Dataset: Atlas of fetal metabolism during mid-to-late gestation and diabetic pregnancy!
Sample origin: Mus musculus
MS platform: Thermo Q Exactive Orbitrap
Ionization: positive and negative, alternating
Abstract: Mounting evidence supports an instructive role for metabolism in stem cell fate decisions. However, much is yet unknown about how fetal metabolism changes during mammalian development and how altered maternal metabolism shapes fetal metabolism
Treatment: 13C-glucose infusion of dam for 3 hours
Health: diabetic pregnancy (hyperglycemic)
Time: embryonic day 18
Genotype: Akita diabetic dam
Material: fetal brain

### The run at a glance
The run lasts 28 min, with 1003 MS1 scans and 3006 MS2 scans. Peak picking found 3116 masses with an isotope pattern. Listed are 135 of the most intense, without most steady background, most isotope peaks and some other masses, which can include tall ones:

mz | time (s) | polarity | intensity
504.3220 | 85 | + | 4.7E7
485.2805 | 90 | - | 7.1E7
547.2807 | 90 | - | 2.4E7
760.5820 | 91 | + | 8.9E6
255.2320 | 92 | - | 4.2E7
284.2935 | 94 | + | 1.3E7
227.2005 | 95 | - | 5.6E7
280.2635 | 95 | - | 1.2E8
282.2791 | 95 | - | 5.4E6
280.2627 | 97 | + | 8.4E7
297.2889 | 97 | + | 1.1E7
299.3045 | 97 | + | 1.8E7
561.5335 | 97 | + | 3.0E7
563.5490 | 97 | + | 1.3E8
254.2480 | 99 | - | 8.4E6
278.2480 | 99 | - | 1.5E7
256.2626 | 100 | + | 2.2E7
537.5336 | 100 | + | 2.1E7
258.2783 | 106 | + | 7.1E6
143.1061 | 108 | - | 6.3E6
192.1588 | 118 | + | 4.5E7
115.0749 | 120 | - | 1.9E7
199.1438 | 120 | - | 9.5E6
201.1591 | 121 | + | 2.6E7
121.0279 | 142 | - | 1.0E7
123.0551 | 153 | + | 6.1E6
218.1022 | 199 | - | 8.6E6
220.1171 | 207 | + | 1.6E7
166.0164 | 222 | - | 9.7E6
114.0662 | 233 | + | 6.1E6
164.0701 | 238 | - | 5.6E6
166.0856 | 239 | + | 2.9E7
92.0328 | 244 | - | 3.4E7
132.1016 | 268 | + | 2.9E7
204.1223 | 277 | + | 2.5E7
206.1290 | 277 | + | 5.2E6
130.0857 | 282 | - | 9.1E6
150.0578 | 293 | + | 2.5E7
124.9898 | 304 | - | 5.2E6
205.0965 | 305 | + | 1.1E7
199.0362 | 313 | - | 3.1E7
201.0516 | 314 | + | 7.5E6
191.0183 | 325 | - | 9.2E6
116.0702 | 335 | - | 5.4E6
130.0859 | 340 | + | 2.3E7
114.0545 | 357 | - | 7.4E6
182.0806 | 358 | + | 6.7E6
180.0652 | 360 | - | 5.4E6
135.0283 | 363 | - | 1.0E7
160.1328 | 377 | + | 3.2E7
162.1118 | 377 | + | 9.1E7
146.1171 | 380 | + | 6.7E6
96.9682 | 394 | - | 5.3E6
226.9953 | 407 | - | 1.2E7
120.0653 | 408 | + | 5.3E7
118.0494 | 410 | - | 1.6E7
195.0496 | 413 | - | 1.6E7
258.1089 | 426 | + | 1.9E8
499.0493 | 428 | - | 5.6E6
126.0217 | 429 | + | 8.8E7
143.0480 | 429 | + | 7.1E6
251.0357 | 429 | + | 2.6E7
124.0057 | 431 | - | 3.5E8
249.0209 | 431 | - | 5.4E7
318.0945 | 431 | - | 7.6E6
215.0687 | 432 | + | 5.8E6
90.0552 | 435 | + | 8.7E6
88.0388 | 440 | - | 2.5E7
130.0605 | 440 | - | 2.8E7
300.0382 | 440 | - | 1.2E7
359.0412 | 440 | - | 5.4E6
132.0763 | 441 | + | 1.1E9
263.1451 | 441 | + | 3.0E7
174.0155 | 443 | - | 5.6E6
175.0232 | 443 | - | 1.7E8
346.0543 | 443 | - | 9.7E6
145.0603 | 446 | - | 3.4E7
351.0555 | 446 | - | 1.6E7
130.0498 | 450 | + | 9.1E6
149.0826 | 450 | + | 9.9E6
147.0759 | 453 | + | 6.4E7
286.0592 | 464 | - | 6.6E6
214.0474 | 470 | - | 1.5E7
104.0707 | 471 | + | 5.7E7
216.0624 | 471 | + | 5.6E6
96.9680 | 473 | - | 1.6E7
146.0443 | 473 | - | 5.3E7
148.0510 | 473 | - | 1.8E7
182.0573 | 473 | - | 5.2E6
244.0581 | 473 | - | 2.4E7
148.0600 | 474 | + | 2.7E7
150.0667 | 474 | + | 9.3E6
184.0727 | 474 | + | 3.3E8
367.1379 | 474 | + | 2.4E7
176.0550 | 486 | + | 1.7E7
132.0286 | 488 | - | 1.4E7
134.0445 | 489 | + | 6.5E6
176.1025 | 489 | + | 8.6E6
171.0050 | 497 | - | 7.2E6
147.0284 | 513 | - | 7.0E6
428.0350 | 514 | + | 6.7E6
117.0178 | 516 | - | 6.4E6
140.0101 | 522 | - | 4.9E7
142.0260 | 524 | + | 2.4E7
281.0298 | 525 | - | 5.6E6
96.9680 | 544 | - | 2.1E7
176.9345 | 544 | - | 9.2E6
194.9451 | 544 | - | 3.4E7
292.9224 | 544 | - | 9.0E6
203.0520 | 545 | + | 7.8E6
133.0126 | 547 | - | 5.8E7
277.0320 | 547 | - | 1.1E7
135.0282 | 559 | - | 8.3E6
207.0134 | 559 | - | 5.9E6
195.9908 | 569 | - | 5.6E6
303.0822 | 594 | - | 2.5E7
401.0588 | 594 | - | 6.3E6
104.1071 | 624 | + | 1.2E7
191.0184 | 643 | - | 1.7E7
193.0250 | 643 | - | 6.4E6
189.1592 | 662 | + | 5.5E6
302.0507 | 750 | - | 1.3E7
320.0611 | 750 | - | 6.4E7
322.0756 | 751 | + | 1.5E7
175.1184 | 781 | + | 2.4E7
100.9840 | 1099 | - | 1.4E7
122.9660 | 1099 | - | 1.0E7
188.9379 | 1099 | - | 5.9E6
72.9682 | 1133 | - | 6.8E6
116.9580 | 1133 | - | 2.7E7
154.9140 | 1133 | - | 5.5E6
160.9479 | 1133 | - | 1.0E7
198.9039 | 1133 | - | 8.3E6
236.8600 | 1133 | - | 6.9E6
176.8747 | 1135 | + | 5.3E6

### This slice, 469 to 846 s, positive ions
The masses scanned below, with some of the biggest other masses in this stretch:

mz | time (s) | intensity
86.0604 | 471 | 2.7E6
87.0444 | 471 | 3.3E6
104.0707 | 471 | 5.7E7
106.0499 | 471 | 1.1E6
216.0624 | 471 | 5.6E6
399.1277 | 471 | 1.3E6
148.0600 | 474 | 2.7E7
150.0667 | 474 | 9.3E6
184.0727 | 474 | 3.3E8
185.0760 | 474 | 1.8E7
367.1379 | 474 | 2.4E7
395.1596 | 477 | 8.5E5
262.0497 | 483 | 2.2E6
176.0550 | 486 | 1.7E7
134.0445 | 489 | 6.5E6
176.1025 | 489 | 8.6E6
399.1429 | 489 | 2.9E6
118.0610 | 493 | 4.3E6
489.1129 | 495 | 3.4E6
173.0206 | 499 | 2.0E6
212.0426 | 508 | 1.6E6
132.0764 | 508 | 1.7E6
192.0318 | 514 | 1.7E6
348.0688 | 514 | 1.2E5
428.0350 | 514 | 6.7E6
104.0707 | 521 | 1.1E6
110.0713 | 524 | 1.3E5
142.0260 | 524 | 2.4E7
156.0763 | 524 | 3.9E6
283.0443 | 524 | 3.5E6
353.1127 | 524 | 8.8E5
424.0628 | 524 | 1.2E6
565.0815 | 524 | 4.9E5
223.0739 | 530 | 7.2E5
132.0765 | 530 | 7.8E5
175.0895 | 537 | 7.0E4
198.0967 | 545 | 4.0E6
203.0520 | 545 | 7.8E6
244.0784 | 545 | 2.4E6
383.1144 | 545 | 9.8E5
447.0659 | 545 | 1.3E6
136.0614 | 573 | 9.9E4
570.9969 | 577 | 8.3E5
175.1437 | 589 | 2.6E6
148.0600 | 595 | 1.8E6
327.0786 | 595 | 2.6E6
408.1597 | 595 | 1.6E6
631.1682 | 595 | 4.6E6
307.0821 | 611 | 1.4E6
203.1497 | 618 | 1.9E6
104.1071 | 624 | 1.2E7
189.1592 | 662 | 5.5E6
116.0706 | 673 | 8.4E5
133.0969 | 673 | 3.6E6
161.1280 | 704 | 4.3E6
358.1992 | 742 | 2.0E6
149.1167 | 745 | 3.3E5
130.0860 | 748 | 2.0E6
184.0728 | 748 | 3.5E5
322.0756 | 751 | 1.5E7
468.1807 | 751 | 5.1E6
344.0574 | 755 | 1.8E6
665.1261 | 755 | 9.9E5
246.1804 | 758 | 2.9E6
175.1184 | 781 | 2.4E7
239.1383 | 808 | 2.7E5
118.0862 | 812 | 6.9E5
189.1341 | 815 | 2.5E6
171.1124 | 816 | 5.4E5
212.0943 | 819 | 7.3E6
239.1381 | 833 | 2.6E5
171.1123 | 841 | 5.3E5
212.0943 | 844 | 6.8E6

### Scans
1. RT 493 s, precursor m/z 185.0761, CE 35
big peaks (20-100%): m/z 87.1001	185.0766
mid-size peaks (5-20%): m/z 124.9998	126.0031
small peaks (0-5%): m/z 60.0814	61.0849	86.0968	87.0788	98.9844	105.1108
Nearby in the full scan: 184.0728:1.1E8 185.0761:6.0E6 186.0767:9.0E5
Ion formula C5H15NO4P+; adduct and structure open. What was isolated is the M+1 isotope of that ion.

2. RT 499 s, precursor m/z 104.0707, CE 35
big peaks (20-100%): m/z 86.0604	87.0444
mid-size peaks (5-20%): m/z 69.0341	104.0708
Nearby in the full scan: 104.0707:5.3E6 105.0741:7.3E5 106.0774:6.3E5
[M+H]+ of C4H9NO2, probably gamma-Aminobutyric acid, NCCCC(=O)O.
Peak assignments: m/z 69.0341 C4H5O+; m/z 86.0604 C4H8NO+; m/z 87.0444 C4H7O2+; m/z 104.0708 C4H10NO2+ (precursor)
Structure candidates for C4H9NO2 [M+H]+, most likely first: gamma-Aminobutyric acid, NCCCC(=O)O 0.75; not listed 0.25

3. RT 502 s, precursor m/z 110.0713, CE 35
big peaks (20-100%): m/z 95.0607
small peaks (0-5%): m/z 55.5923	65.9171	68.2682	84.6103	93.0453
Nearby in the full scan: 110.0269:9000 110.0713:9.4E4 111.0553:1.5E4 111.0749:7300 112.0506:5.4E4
Tentative composition C5H8N3+. May be an in-source fragment.

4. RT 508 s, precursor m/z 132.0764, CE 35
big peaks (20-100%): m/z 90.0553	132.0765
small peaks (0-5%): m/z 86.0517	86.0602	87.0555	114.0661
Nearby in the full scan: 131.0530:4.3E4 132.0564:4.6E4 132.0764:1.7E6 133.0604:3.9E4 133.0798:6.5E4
Tentatively Creatine, CN(CC(=O)O)C(=N)N (C4H9N3O2, [M+H]+). Class: Carboxylic acids and derivatives.
Peak assignments: m/z 90.0553 C3H8NO2+; m/z 132.0765 C4H10N3O2+ (precursor)
Structure candidates for C4H9N3O2 [M+H]+, most likely first: Creatine, CN(CC(=O)O)C(=N)N 0.68; not listed 0.32

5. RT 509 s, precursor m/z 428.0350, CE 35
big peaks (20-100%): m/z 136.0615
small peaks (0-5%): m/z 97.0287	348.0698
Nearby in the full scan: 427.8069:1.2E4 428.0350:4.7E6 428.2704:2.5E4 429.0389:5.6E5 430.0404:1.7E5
Tentatively Adenosine 5'-diphosphate, Nc1ncnc2c1ncn2C1OC(COP(=O)(O)OP(=O)(O)O)C(O)C1O (C10H15N5O10P2, [M+H]+). Class: Purine nucleotides.
Peak assignments: m/z 136.0615 C5H6N5+
Structure candidates for C10H15N5O10P2 [M+H]+, most likely first: Adenosine 5'-diphosphate, Nc1ncnc2c1ncn2C1OC(COP(=O)(O)OP(=O)(O)O)C(O)C1O 0.69; Adenosine 3',5'-diphosphate, Nc1ncnc2c1ncn2C1OC(COP(=O)(O)O)C(OP(=O)(O)O)C1O 0.05; not listed 0.26

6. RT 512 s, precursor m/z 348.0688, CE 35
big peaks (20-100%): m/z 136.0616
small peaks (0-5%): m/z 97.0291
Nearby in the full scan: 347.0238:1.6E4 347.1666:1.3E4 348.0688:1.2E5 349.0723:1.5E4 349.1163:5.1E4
[M+H]+ of C10H14N5O7P, probably adenosine 5'-monophosphate, Nc1ncnc2c1ncn2C1OC(COP(=O)(O)O)C(O)C1O. Class: Purine nucleotides.
Peak assignments: m/z 97.0291 C5H5O2+; m/z 136.0616 C5H6N5+ protonated adenine
Structure candidates for C10H14N5O7P [M+H]+, most likely first: adenosine 5'-monophosphate, Nc1ncnc2c1ncn2C1OC(COP(=O)(O)O)C(O)C1O 0.78; 2'-Adenylic acid, Nc1ncnc2c1ncn2C1OC(CO)C(O)C1OP(=O)(O)O 0.04; not listed 0.18

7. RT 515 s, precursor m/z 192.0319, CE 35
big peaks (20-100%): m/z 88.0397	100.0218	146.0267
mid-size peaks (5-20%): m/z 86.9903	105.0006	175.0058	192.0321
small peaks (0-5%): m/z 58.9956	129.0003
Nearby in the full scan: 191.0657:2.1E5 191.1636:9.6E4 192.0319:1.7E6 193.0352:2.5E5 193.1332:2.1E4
Tentatively 2-methyl-1,3-thiazolidine-2,4-dicarboxylic acid, CC1(C(=O)O)NC(C(=O)O)CS1 (C6H9NO4S, [M+H]+). Class: Carboxylic acids and derivatives.
Peak assignments: m/z 86.9903 C3H3OS+; m/z 88.0397 C3H6NO2+; m/z 100.0218 C4H6NS+; m/z 105.0006 C3H5O2S+; m/z 129.0003 C5H5O2S+; m/z 146.0267 C5H8NO2S+; m/z 175.0058 C6H7O4S+; m/z 192.0321 C6H10NO4S+ (precursor)
Structure candidates for C6H9NO4S [M+H]+, most likely first: 2-methyl-1,3-thiazolidine-2,4-dicarboxylic acid, CC1(C(=O)O)NC(C(=O)O)CS1 0.50; 2-(carboxymethyl)-1,3-thiazolidine-4-carboxylic acid, O=C(O)CC1NC(C(=O)O)CS1 0.08; 2-methyl-1,3-thiazolidine-2,5-dicarboxylic acid, CC1(C(=O)O)NCC(C(=O)O)S1 0.05; thiomorpholine-3,5-dicarboxylic acid, O=C(O)C1CSCC(C(=O)O)N1 0.04; not listed 0.33

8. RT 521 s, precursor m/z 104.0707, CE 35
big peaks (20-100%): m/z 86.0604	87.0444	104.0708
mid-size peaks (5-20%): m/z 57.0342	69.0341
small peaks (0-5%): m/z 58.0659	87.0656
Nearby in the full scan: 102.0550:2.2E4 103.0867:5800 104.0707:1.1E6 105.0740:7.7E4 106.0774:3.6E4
[M+H]+ of C4H9NO2, probably gamma-Aminobutyric acid, NCCCC(=O)O.
Peak assignments: m/z 57.0342 C3H5O+; m/z 69.0341 C4H5O+; m/z 86.0604 C4H8NO+; m/z 87.0444 C4H7O2+; m/z 104.0708 C4H10NO2+ (precursor)
Structure candidates for C4H9NO2 [M+H]+, most likely first: gamma-Aminobutyric acid, NCCCC(=O)O 0.75; not listed 0.25

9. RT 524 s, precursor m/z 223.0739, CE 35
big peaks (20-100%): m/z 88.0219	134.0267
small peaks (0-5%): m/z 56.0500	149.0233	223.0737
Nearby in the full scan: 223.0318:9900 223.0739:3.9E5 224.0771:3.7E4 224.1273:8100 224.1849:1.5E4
[M+H]+ of C7H14N2O4S, probably Cystathionine, NC(CCSCC(N)C(=O)O)C(=O)O. Class: Carboxylic acids and derivatives.
Peak assignments: m/z 88.0219 C3H6NS+; m/z 134.0267 C4H8NO2S+; m/z 223.0737 C7H15N2O4S+ (precursor)
Structure candidates for C7H14N2O4S [M+H]+, most likely first: Cystathionine, NC(CCSCC(N)C(=O)O)C(=O)O 0.88; not listed 0.12

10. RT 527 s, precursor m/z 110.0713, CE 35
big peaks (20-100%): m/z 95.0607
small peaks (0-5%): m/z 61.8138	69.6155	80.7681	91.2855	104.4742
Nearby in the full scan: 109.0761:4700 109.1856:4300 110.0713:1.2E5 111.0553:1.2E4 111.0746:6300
Tentative composition C5H8N3+. This scan alone may not settle the call.

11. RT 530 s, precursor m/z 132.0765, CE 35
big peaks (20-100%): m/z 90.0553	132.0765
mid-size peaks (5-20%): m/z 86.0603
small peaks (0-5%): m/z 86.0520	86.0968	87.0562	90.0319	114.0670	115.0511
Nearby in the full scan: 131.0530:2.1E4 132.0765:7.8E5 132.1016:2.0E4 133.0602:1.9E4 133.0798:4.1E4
Tentatively Creatine, CN(CC(=O)O)C(=N)N (C4H9N3O2, [M+H]+). Class: Carboxylic acids and derivatives.
Peak assignments: m/z 90.0553 C3H8NO2+; m/z 132.0765 C4H10N3O2+ (precursor)
Structure candidates for C4H9N3O2 [M+H]+, most likely first: Creatine, CN(CC(=O)O)C(=N)N 0.68; not listed 0.32

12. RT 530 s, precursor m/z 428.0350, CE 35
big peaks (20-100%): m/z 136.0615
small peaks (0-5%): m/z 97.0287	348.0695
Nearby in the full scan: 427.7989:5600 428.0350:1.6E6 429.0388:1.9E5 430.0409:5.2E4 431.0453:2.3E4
Tentatively Adenosine 5'-diphosphate, Nc1ncnc2c1ncn2C1OC(COP(=O)(O)OP(=O)(O)O)C(O)C1O (C10H15N5O10P2, [M+H]+). Class: Purine nucleotides.
Peak assignments: m/z 136.0615 C5H6N5+
Structure candidates for C10H15N5O10P2 [M+H]+, most likely first: Adenosine 5'-diphosphate, Nc1ncnc2c1ncn2C1OC(COP(=O)(O)OP(=O)(O)O)C(O)C1O 0.69; Adenosine 3',5'-diphosphate, Nc1ncnc2c1ncn2C1OC(COP(=O)(O)O)C(OP(=O)(O)O)C1O 0.05; not listed 0.26

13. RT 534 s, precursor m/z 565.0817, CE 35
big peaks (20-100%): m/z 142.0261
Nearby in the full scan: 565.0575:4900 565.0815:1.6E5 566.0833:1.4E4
Ranked ion formulas (unconfirmed): C16H27N2O16P2+, score 0.38. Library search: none.

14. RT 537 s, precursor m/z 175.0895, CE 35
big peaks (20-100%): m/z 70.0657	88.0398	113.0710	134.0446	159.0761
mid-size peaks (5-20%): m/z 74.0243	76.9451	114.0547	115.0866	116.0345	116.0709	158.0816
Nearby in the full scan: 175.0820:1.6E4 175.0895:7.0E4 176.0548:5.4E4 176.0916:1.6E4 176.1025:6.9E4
Small ions: 115.0866 C5H11N2O+, 113.0710 C5H9N2O+, 70.0657 C4H8N+. Possible markers: 70.0657 (proline immonium). Formula: undetermined. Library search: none.

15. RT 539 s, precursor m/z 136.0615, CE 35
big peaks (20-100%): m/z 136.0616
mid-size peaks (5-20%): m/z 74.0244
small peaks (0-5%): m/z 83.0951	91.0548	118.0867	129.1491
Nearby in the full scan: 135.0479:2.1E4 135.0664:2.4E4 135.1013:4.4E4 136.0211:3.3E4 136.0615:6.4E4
Tentative composition C5H6N5+. May be an in-source fragment. The spectrum may be mixed.

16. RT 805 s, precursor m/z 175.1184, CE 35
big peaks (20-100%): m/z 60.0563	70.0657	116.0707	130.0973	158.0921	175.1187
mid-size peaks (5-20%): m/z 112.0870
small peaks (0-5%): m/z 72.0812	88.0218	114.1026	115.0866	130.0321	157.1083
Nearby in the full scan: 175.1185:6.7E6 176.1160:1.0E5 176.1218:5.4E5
C6H14N4O2, seen as [M+H]+. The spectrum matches Arginine, N=C(N)NCCCC(N)C(=O)O (MSI level 2).
Peak assignments: m/z 70.0657 C4H8N+; m/z 72.0812 C4H10N+; m/z 112.0870 C5H10N3+; m/z 114.1026 C5H12N3+; m/z 115.0866 C5H11N2O+; m/z 116.0707 C5H10NO2+ (*CCCC(N)C(=O)O); m/z 130.0973 C5H12N3O+; m/z 157.1083 C6H13N4O+; m/z 158.0921 C6H12N3O2+; m/z 175.1187 C6H15N4O2+ (precursor)

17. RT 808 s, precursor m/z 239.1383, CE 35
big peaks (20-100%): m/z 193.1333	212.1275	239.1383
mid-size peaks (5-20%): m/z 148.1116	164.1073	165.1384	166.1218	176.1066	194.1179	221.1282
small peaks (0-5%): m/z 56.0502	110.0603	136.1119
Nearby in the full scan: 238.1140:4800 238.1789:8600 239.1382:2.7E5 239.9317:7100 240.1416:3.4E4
Ion formula C12H19N2O3+; adduct and structure open. Class: Carboxylic acids and derivatives.
Peak assignments: m/z 148.1116 C10H14N+; m/z 164.1073 C10H14NO+; m/z 165.1384 C10H17N2+; m/z 166.1218 C10H16NO+; m/z 176.1066 C11H14NO+; m/z 193.1333 C11H17N2O+; m/z 194.1179 C11H16NO2+; m/z 212.1275 C11H18NO3+; m/z 221.1282 C12H17N2O2+; m/z 239.1383 C12H19N2O3+ (precursor)
Structure candidates for C12H18N2O3 [M+H]+, most likely first: O=C(O)C1C2CNCC(C2)C2CCCC(=O)N21 0.04; 2-amino-6-(2-formyl-5-methylpyrrol-1-yl)hexanoic acid, Cc1ccc(C=O)n1CCCCC(N)C(=O)O (in silico) 0.04; O=C(O)C1CC2(CN1)CC1(CCCC1)NC2=O 0.03; not listed 0.89

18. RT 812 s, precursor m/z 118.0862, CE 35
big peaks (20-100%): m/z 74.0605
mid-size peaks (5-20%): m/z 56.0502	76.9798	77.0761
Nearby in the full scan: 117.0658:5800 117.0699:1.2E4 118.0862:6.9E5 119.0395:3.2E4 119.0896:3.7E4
Ion formula C5H12NO2+; adduct and structure open.
Peak assignments: m/z 56.0502 C3H6N+; m/z 74.0605 C3H8NO+

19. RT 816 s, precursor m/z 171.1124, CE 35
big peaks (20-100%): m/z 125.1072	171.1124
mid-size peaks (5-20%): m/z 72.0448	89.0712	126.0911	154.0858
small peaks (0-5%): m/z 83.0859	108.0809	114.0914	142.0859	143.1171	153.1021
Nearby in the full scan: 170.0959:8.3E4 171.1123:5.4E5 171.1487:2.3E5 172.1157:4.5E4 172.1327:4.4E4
Ion formula C8H15N2O2+; adduct and structure open.
Peak assignments: m/z 72.0448 C3H6NO+; m/z 83.0859 C6H11+; m/z 89.0712 C3H9N2O+; m/z 108.0809 C7H10N+; m/z 114.0914 C6H12NO+; m/z 125.1072 C7H13N2+; m/z 126.0911 C7H12NO+; m/z 142.0859 C7H12NO2+; m/z 153.1021 C8H13N2O+; m/z 154.0858 C8H12NO2+; m/z 171.1124 C8H15N2O2+ (precursor)
Structure candidates for C8H14N2O2 [M+H]+, most likely first: 1,5-diazecane-2,6-dione, O=C1CCCCNC(=O)CCN1 0.10; not listed 0.90

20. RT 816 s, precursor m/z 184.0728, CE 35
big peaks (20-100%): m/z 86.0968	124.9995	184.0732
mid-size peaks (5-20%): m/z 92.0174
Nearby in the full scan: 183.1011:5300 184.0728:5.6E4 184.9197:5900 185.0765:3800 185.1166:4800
Ion formula C5H15NO4P+; adduct and structure open.
Peak assignments: m/z 86.0968 C5H12N+; m/z 124.9995 C2H6O4P+; m/z 184.0732 C5H15NO4P+ (precursor)

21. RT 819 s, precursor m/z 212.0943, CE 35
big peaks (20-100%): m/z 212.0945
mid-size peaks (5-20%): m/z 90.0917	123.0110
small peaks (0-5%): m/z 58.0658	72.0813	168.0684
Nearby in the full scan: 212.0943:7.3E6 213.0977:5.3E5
Ion formula C7H18NO4S+; adduct and structure open.
Peak assignments: m/z 58.0658 C3H8N+; m/z 72.0813 C4H10N+; m/z 90.0917 C4H12NO+; m/z 123.0110 C3H7O3S+; m/z 168.0684 C5H14NO3S+; m/z 212.0945 C7H18NO4S+ (precursor)

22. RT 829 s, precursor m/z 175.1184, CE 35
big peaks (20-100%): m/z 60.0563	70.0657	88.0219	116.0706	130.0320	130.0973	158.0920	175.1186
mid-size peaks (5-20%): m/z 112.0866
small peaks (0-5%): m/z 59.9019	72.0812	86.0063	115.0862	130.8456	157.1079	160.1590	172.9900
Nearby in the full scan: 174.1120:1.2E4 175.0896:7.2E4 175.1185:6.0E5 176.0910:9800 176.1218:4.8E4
C6H14N4O2, seen as [M+H]+. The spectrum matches Arginine, N=C(N)NCCCC(N)C(=O)O (MSI level 2). (Organic acids and derivatives / Carboxylic acids and derivatives).
Peak assignments: m/z 70.0657 C4H8N+; m/z 72.0812 C4H10N+; m/z 112.0866 C5H10N3+; m/z 115.0862 C5H11N2O+; m/z 116.0706 C5H10NO2+ (*CCCC(N)C(=O)O); m/z 130.0973 C5H12N3O+; m/z 157.1079 C6H13N4O+; m/z 158.0920 C6H12N3O2+; m/z 175.1186 C6H15N4O2+ (precursor)

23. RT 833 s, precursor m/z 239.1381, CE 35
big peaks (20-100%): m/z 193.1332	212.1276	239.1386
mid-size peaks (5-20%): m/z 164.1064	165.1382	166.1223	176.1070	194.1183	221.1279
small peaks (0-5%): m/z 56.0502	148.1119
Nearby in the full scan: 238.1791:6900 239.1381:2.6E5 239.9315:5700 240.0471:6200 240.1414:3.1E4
Ion formula C12H19N2O3+; adduct and structure open. Class: Carboxylic acids and derivatives.
Peak assignments: m/z 164.1064 C10H14NO+; m/z 165.1382 C10H17N2+; m/z 166.1223 C10H16NO+; m/z 176.1070 C11H14NO+; m/z 193.1332 C11H17N2O+; m/z 194.1183 C11H16NO2+; m/z 212.1276 C11H18NO3+; m/z 221.1279 C12H17N2O2+; m/z 239.1386 C12H19N2O3+ (precursor)
Structure candidates for C12H18N2O3 [M+H]+, most likely first: O=C(O)C1C2CNCC(C2)C2CCCC(=O)N21 0.04; 2-amino-6-(2-formyl-5-methylpyrrol-1-yl)hexanoic acid, Cc1ccc(C=O)n1CCCCC(N)C(=O)O (in silico) 0.04; O=C(O)C1CC2(CN1)CC1(CCCC1)NC2=O 0.03; not listed 0.89

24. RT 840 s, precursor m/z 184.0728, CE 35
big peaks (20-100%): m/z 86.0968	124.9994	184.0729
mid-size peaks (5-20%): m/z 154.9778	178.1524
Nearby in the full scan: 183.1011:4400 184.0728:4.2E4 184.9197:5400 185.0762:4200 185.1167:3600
Ion formula C5H15NO4P+; adduct and structure open. Class: Organic phosphoric acids and derivatives.
Peak assignments: m/z 86.0968 C5H12N+; m/z 124.9994 C2H6O4P+; m/z 184.0729 C5H15NO4P+ (precursor)

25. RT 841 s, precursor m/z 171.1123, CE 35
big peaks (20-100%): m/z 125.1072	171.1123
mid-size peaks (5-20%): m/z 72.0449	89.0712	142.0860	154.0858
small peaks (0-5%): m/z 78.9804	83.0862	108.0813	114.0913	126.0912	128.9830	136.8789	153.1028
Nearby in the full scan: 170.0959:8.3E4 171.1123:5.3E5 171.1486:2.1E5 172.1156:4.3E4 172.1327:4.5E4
Ion formula C8H15N2O2+; adduct and structure open.
Peak assignments: m/z 72.0449 C3H6NO+; m/z 83.0862 C6H11+; m/z 89.0712 C3H9N2O+; m/z 108.0813 C7H10N+; m/z 114.0913 C6H12NO+; m/z 125.1072 C7H13N2+; m/z 126.0912 C7H12NO+; m/z 142.0860 C7H12NO2+; m/z 153.1028 C8H13N2O+; m/z 154.0858 C8H12NO2+; m/z 171.1123 C8H15N2O2+ (precursor)
Structure candidates for C8H14N2O2 [M+H]+, most likely first: 1,5-diazecane-2,6-dione, O=C1CCCCNC(=O)CCN1 0.10; not listed 0.90

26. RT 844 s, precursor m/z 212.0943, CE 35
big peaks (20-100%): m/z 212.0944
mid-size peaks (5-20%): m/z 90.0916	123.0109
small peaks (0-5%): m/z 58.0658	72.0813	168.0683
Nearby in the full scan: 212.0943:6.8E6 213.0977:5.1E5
Ion formula C7H18NO4S+; adduct and structure open. Class: Organic sulfonic acids and derivatives.
Peak assignments: m/z 58.0658 C3H8N+; m/z 72.0813 C4H10N+; m/z 90.0916 C4H12NO+; m/z 123.0109 C3H7O3S+; m/z 168.0683 C5H14NO3S+; m/z 212.0944 C7H18NO4S+ (precursor)

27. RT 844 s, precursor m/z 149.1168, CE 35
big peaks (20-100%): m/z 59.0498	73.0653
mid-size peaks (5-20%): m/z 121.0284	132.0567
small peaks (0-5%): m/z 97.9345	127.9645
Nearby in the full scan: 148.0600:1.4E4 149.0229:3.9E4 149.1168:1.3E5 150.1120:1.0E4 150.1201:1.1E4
Ion C7H17O3+, likely [M+H]+ of C7H16O3; structure open. Class: Organooxygen compounds.
Peak assignments: m/z 59.0498 C3H7O+; m/z 73.0653 C4H9O+
Structure candidates for C7H16O3 [M+H]+, most likely first: 1-(1-methoxypropan-2-yloxy)propan-2-ol, COCC(C)OCC(C)O 0.21; 2-(2-methoxypropoxy)propan-1-ol, COC(C)COC(C)CO 0.03; not listed 0.76

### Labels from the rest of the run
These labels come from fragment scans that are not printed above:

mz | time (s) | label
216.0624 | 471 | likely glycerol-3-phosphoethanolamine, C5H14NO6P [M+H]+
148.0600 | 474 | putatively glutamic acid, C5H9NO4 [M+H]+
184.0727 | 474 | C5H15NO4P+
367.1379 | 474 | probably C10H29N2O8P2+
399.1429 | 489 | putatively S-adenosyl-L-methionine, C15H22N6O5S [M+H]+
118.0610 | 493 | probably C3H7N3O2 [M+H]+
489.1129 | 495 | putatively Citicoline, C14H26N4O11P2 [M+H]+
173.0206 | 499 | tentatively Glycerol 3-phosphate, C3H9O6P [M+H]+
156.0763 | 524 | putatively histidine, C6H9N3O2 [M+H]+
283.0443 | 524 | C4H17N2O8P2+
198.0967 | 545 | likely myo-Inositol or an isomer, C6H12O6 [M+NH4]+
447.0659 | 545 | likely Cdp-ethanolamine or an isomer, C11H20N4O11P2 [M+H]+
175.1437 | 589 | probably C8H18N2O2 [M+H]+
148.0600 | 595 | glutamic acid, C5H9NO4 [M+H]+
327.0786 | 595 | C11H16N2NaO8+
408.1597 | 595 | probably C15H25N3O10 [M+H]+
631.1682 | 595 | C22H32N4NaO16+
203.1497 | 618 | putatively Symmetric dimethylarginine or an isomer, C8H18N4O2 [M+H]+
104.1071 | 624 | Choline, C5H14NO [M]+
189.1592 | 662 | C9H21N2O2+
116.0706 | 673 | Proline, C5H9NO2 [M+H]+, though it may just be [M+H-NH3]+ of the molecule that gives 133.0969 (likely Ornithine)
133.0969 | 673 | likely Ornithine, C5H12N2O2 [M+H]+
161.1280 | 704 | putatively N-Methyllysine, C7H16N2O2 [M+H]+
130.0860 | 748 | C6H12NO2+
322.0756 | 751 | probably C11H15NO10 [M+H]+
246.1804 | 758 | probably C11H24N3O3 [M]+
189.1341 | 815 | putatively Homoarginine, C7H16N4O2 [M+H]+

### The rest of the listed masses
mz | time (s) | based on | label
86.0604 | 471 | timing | probably [M+H-H2O]+ of the molecule that gives 104.0707 (likely gamma-Aminobutyric acid)
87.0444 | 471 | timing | probably [M+H-NH3]+ of the molecule that gives 104.0707 (likely gamma-Aminobutyric acid)
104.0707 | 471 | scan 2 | likely gamma-Aminobutyric acid, C4H9NO2 [M+H]+
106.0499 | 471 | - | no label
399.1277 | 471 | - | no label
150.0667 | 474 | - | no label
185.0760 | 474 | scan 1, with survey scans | probably an isotope peak of 184.0727
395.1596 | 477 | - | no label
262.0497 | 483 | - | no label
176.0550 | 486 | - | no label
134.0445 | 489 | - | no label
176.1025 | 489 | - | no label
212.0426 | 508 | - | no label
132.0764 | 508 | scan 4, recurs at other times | tentatively Creatine, C4H9N3O2 [M+H]+ (perhaps background, or a peak's tail)
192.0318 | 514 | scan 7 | tentatively 2-methyl-1,3-thiazolidine-2,4-dicarboxylic acid, C6H9NO4S [M+H]+
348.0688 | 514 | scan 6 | likely adenosine 5'-monophosphate, C10H14N5O7P [M+H]+
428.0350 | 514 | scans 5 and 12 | tentatively Adenosine 5'-diphosphate, C10H15N5O10P2 [M+H]+
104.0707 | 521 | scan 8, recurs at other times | likely gamma-Aminobutyric acid, C4H9NO2 [M+H]+ (perhaps background, or a peak's tail)
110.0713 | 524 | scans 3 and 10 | tentatively C5H8N3+
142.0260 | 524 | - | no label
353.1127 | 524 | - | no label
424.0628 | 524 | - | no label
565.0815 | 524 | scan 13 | no label
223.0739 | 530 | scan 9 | likely Cystathionine, C7H14N2O4S [M+H]+
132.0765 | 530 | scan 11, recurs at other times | tentatively Creatine, C4H9N3O2 [M+H]+ (perhaps background, or a peak's tail)
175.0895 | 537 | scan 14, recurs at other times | no label (perhaps background, or a peak's tail)
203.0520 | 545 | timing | probably [M+Na]+ of the molecule that gives 198.0967 (likely myo-Inositol or an isomer)
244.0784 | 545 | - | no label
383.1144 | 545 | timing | probably [2M+Na]+ of the molecule that gives 198.0967 (likely myo-Inositol or an isomer)
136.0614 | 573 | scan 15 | tentatively C5H6N5+ (the spectrum may be mixed)
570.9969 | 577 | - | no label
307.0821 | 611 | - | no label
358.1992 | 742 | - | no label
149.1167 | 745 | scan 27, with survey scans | probably an isotope peak of 147.1123, and not the ion that its scan alone suggests
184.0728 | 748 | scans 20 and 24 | C5H15NO4P+
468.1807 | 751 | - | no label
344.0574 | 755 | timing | probably [M+Na]+ of the molecule that gives 322.0756 (C11H15NO10)
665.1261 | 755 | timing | probably [2M+Na]+ of the molecule that gives 322.0756 (C11H15NO10)
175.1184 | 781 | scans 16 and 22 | putatively Arginine, C6H14N4O2 [M+H]+
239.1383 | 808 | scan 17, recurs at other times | C12H19N2O3+ (perhaps background, or a peak's tail)
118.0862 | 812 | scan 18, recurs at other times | C5H12NO2+ (perhaps background, or a peak's tail)
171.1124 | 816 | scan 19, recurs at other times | C8H15N2O2+ (perhaps background, or a peak's tail)
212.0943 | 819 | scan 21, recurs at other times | C7H18NO4S+ (perhaps background, or a peak's tail)
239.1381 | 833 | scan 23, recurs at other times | C12H19N2O3+ (perhaps background, or a peak's tail)
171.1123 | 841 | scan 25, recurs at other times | C8H15N2O2+ (perhaps background, or a peak's tail)
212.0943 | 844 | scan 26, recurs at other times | C7H18NO4S+ (perhaps background, or a peak's tail)

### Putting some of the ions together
- At 471 s, 3 masses probably come from one molecule, likely gamma-Aminobutyric acid (C4H9NO2): 104.0707 [M+H]+, 86.0604 [M+H-H2O]+ and 87.0444 [M+H-NH3]+.
- At 545 s, 3 masses probably come from one molecule, likely myo-Inositol or an isomer (C6H12O6): 198.0967 [M+NH4]+, 203.0520 [M+Na]+ and 383.1144 [2M+Na]+.
- At 751 s, 3 masses probably come from one molecule, C11H15NO10: 322.0756 [M+H]+, 344.0574 [M+Na]+ and 665.1261 [2M+Na]+.